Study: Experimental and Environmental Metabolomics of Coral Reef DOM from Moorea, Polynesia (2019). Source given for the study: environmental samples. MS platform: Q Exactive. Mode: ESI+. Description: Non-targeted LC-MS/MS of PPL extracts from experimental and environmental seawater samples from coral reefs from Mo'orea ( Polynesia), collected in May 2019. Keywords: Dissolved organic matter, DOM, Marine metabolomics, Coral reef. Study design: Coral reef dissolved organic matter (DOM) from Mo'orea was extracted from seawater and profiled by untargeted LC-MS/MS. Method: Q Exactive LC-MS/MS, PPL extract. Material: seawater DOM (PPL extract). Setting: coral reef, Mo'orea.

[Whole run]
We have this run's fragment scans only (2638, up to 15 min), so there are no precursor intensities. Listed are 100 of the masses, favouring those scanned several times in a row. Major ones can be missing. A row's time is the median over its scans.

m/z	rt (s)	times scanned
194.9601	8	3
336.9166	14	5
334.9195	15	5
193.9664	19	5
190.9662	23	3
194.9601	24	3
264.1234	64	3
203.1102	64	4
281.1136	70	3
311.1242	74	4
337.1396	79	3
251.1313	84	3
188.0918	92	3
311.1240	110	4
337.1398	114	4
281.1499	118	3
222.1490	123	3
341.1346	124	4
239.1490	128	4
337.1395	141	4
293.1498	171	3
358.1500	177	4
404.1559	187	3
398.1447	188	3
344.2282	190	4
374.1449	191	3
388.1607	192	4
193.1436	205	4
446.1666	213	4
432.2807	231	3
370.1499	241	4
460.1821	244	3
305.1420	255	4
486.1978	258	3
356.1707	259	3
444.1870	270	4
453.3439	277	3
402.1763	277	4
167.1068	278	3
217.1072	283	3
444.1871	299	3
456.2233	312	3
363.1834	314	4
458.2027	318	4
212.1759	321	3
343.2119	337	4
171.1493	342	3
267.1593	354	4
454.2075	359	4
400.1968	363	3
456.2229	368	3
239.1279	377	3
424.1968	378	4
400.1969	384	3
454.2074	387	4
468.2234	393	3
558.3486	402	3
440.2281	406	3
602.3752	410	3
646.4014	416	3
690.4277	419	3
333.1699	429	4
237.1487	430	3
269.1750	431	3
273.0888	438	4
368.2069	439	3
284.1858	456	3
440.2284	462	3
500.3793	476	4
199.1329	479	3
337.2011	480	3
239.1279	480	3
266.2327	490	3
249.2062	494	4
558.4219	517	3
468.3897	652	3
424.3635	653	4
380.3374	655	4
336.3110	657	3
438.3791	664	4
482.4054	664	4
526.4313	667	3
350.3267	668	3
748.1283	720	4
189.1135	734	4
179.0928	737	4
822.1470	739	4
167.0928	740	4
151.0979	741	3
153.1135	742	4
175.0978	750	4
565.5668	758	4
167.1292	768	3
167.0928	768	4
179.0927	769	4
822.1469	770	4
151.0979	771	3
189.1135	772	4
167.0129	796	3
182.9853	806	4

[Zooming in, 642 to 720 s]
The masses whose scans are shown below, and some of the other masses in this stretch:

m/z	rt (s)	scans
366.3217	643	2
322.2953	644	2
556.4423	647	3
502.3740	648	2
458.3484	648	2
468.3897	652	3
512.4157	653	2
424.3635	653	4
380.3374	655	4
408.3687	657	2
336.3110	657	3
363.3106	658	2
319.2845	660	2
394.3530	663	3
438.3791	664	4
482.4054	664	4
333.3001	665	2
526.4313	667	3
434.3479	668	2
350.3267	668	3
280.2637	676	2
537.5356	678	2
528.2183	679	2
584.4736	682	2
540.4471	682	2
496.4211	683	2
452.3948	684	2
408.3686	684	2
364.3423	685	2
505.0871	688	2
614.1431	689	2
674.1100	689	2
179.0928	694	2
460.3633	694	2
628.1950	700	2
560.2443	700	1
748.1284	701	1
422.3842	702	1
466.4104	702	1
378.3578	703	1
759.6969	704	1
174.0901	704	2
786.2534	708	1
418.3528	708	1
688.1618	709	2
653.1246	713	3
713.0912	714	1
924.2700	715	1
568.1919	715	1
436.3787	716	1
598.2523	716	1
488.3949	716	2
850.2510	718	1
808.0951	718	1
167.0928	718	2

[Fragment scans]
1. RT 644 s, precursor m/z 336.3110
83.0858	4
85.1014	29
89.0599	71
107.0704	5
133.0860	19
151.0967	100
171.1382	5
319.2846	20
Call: [M+NH4]+ of C18H38O4; probably Triethylene Glycol Monododecyl Ether, CCCCCCCCCCCCOCCOCCOCCO or a near isomer. Class: Organooxygen compounds.
Peaks: 319.2846 = C18H39O4+ (NH3 lost); 171.1382 = C10H19O2+; 151.0967 = C6H15O4+; 107.0704 = C4H11O3+; 85.1014 = C6H13+; 83.0858 = C6H11+

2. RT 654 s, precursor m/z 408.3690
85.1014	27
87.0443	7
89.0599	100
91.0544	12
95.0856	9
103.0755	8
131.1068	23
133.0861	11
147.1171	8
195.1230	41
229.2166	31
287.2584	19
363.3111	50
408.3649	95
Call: Neutral losses: C2H7N to 363.3111. Small ions: 147.1171 C11H15+, 133.0861 C6H13O3+, 131.1068 C7H15O2+, 103.0755 C5H11O2+, 95.0856 C7H11+, 91.0544 C7H7+, 89.0599 C4H9O2+, 87.0443 C4H7O2+, 85.1014 C6H13+.

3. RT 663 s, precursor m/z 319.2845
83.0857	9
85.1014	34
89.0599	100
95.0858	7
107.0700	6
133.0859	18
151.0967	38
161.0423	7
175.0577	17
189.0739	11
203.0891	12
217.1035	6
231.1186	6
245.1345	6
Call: This mass peaks at the same time as that of scan 1, and the two masses fit one molecule, C18H38O4, as [M+NH4]+ there and [M+H]+ here. [M+H]+ of C18H38O4; probably Triethylene Glycol Monododecyl Ether, CCCCCCCCCCCCOCCOCCOCCO or a near isomer.
Peaks: 151.0967 = C6H15O4+; 107.0700 = C4H11O3+; 95.0858 = C7H11+; 85.1014 = C6H13+; 83.0857 = C6H11+

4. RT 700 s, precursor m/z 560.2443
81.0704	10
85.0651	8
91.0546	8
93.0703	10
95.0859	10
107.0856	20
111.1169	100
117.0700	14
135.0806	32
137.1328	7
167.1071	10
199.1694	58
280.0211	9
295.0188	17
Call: Small ions: 167.1071 C10H15O2+, 137.1328 C10H17+, 135.0806 C9H11O+, 117.0700 C9H9+, 111.1169 C8H15+, 107.0856 C8H11+, 95.0859 C7H11+, 93.0703 C7H9+, 91.0546 C7H7+, 85.0651 C5H9O+, 81.0704 C6H9+.

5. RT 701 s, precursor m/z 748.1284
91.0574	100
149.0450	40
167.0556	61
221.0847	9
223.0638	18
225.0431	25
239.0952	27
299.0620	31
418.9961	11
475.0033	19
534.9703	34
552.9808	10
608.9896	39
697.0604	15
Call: Reads as siloxane background ion.

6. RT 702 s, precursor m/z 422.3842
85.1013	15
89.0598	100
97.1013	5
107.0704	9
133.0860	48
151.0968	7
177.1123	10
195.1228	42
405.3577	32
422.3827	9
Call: Tentatively 2-[2-[2-(2-pentadecoxyethoxy)ethoxy]ethoxy]ethanol, CCCCCCCCCCCCCCCOCCOCCOCCOCCO or a related isomer (C23H48O5, [M+NH4]+).
Peaks: 422.3827 = C23H52NO5+ precursor; 405.3577 = C23H49O5+ (NH3 lost); 195.1228 = C8H19O5+; 151.0968 = C6H15O4+; 107.0704 = C4H11O3+; 97.1013 = C7H13+; 85.1013 = C6H13+

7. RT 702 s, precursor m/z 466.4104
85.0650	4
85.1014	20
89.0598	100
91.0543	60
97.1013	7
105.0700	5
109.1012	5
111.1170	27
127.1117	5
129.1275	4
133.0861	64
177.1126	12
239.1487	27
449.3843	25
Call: Tentatively CCCCCCCCCCCCCCCOCCOCCOCCOCCOCCO or a related isomer (C25H52O6, [M+NH4]+).
Peaks: 449.3843 = C25H53O6+ (NH3 lost); 239.1487 = C10H23O6+; 129.1275 = C8H17O+; 127.1117 = C8H15O+; 111.1170 = C8H15+; 109.1012 = C8H13+; 105.0700 = C8H9+; 97.1013 = C7H13+; 91.0543 = C7H7+; 85.1014 = C6H13+; 85.0650 = C5H9O+
Possible structures for C25H52O6 [M+NH4]+ (probability): CCCCCCCCCCCCCCCOCCOCCOCCOCCOCCO (0.17); other (0.83)

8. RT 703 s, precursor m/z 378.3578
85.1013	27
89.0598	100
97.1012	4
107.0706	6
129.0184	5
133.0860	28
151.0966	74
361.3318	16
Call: Tentatively 2-[2-(2-pentadecoxyethoxy)ethoxy]ethanol, CCCCCCCCCCCCCCCOCCOCCOCCO or a related isomer (C21H44O4, [M+NH4]+). Class: Organooxygen compounds.
Peaks: 361.3318 = C21H45O4+ (NH3 lost); 151.0966 = C6H15O4+; 107.0706 = C4H11O3+; 97.1012 = C7H13+; 85.1013 = C6H13+

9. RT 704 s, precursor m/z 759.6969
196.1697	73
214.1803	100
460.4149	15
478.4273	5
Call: Tentative composition C48H91N2O4+. This ion alone may not settle the call.
Peaks: 478.4273 = C30H56NO3+; 460.4149 = C30H54NO2+; 214.1803 = C12H24NO2+; 196.1697 = C12H22NO+

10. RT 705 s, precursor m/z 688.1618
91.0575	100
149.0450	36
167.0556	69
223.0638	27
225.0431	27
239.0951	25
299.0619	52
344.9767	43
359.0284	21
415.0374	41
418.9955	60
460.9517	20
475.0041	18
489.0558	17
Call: Reads as siloxane background ion.

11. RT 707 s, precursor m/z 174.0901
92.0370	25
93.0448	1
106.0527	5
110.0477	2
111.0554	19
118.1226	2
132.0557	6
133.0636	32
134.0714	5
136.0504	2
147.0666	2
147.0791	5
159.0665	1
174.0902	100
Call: Neutral losses: HCN to 147.0791. Small ions: 147.0666 C7H7N4+, 134.0714 C7H8N3+, 132.0557 C7H6N3+.

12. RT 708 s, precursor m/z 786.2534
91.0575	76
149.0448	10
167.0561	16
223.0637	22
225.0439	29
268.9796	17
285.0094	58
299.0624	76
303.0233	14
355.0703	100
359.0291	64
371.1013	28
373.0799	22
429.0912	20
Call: Reads as siloxane background ion.

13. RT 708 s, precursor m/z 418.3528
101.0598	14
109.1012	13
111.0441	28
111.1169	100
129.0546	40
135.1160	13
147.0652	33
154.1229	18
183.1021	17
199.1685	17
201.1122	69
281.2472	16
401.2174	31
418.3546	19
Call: Tentative composition C23H48NO5+.
Peaks: 418.3546 = C23H48NO5+ precursor; 201.1122 = C10H17O4+; 199.1685 = C12H23O2+; 183.1021 = C10H15O3+; 154.1229 = C9H16NO+; 147.0652 = C6H11O4+; 135.1160 = C10H15+; 129.0546 = C6H9O3+; 111.1169 = C8H15+; 111.0441 = C6H7O2+; 109.1012 = C8H13+; 101.0598 = C5H9O2+

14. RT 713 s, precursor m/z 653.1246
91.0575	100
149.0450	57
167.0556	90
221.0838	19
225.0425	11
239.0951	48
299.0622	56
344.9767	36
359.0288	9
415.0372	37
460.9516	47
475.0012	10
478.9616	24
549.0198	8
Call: Reads as siloxane background ion.

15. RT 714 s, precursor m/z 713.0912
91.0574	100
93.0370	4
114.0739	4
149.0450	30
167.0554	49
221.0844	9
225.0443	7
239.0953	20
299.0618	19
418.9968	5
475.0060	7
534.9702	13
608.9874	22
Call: Reads as siloxane background ion.

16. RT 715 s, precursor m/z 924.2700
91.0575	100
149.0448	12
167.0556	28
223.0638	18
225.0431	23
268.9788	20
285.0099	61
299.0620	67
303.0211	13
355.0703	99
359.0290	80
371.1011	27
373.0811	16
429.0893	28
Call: Reads as siloxane background ion.

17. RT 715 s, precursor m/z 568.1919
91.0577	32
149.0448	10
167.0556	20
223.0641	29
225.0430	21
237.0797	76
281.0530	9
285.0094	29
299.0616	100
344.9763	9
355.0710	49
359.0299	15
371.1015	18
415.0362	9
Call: Reads as siloxane background ion.

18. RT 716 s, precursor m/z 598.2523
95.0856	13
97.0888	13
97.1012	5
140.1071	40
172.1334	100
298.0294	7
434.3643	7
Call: Tentative formulas, best first: C32H37N3NaO7+, score 0.10. Small ions: 172.1334 C9H18NO2+, 140.1071 C8H14NO+, 95.0856 C7H11+.

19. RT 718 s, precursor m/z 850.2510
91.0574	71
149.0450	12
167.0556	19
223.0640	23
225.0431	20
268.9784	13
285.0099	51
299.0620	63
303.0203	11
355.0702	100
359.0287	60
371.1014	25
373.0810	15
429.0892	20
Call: Reads as siloxane background ion.

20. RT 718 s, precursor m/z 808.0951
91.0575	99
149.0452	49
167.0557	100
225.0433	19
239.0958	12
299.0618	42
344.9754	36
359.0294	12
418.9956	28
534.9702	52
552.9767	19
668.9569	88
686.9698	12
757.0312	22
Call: Reads as siloxane background ion.

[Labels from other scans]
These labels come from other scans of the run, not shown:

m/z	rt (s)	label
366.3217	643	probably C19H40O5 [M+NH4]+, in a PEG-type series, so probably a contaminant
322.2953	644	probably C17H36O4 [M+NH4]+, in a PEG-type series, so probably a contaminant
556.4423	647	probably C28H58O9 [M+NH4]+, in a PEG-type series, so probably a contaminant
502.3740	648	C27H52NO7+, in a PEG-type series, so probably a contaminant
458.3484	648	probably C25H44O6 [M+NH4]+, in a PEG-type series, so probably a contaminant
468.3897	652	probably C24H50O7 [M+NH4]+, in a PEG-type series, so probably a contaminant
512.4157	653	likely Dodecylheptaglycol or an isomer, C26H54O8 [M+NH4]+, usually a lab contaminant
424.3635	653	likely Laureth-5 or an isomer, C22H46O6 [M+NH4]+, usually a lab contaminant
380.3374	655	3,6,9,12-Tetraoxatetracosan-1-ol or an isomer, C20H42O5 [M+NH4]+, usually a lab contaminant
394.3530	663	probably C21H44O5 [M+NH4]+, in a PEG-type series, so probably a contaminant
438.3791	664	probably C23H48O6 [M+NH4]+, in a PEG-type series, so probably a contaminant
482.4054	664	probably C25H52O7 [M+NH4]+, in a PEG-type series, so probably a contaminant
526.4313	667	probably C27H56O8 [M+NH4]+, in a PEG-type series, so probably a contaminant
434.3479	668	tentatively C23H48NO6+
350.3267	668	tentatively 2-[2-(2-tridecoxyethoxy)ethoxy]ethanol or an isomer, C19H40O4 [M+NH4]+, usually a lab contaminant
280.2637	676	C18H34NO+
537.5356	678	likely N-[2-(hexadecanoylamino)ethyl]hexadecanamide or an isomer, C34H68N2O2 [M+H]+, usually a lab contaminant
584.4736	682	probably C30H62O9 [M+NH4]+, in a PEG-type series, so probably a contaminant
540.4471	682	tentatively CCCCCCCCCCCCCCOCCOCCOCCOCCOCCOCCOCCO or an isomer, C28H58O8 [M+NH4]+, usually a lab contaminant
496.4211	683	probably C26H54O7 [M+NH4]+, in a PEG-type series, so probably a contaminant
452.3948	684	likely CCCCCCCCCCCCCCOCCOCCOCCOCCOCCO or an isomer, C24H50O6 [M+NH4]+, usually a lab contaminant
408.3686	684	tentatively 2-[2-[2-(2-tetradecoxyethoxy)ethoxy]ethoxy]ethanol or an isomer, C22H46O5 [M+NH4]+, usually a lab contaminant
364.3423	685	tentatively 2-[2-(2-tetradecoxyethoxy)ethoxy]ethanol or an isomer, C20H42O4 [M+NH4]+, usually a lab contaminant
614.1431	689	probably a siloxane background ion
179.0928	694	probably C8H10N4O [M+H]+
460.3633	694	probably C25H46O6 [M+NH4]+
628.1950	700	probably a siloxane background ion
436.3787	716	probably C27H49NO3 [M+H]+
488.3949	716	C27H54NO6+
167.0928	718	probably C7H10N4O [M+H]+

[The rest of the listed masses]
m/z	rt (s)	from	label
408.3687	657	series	probably a PEG-type polymer or detergent, in a series 44.026 Da apart in neutral mass
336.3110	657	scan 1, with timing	probably [M+NH4]+ of the molecule that gives 319.2845 (likely Triethylene Glycol Monododecyl Ether or an isomer), usually a lab contaminant
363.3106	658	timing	probably [M+H]+ of the molecule that gives 380.3374 (3,6,9,12-Tetraoxatetracosan-1-ol or an isomer), usually a lab contaminant
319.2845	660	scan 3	likely Triethylene Glycol Monododecyl Ether or an isomer, C18H38O4 [M+H]+, usually a lab contaminant
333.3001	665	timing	probably [M+H]+ of the molecule that gives 350.3267 (tentatively 2-[2-(2-tridecoxyethoxy)ethoxy]ethanol or an isomer), usually a lab contaminant
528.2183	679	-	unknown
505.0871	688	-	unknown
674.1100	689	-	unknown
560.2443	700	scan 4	unknown
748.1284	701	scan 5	probably a siloxane background ion
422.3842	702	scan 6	tentatively 2-[2-[2-(2-pentadecoxyethoxy)ethoxy]ethoxy]ethanol or an isomer, C23H48O5 [M+NH4]+, usually a lab contaminant
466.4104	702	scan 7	tentatively CCCCCCCCCCCCCCCOCCOCCOCCOCCOCCO or an isomer, C25H52O6 [M+NH4]+, usually a lab contaminant
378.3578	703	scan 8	tentatively 2-[2-(2-pentadecoxyethoxy)ethoxy]ethanol or an isomer, C21H44O4 [M+NH4]+, usually a lab contaminant
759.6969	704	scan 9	tentatively C48H91N2O4+
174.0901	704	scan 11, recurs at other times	unknown (perhaps background, or a peak's tail)
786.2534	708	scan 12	probably a siloxane background ion
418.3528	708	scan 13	tentatively C23H48NO5+
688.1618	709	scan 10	probably a siloxane background ion
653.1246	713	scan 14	probably a siloxane background ion
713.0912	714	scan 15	probably a siloxane background ion
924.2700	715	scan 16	probably a siloxane background ion
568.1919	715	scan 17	probably a siloxane background ion
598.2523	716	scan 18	unknown
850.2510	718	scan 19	probably a siloxane background ion
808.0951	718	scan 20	probably a siloxane background ion

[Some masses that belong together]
- At 655 s, 2 masses probably come from one molecule, 3,6,9,12-Tetraoxatetracosan-1-ol or an isomer (C20H42O5), usually a lab contaminant: 380.3374 [M+NH4]+ and 363.3106 [M+H]+.
- At 660 s, 2 masses probably come from one molecule, likely Triethylene Glycol Monododecyl Ether or an isomer (C18H38O4), usually a lab contaminant: 319.2845 [M+H]+ and 336.3110 [M+NH4]+.
- At 668 s, 2 masses probably come from one molecule, tentatively 2-[2-(2-tridecoxyethoxy)ethoxy]ethanol or an isomer (C19H40O4), usually a lab contaminant: 350.3267 [M+NH4]+ and 333.3001 [M+H]+.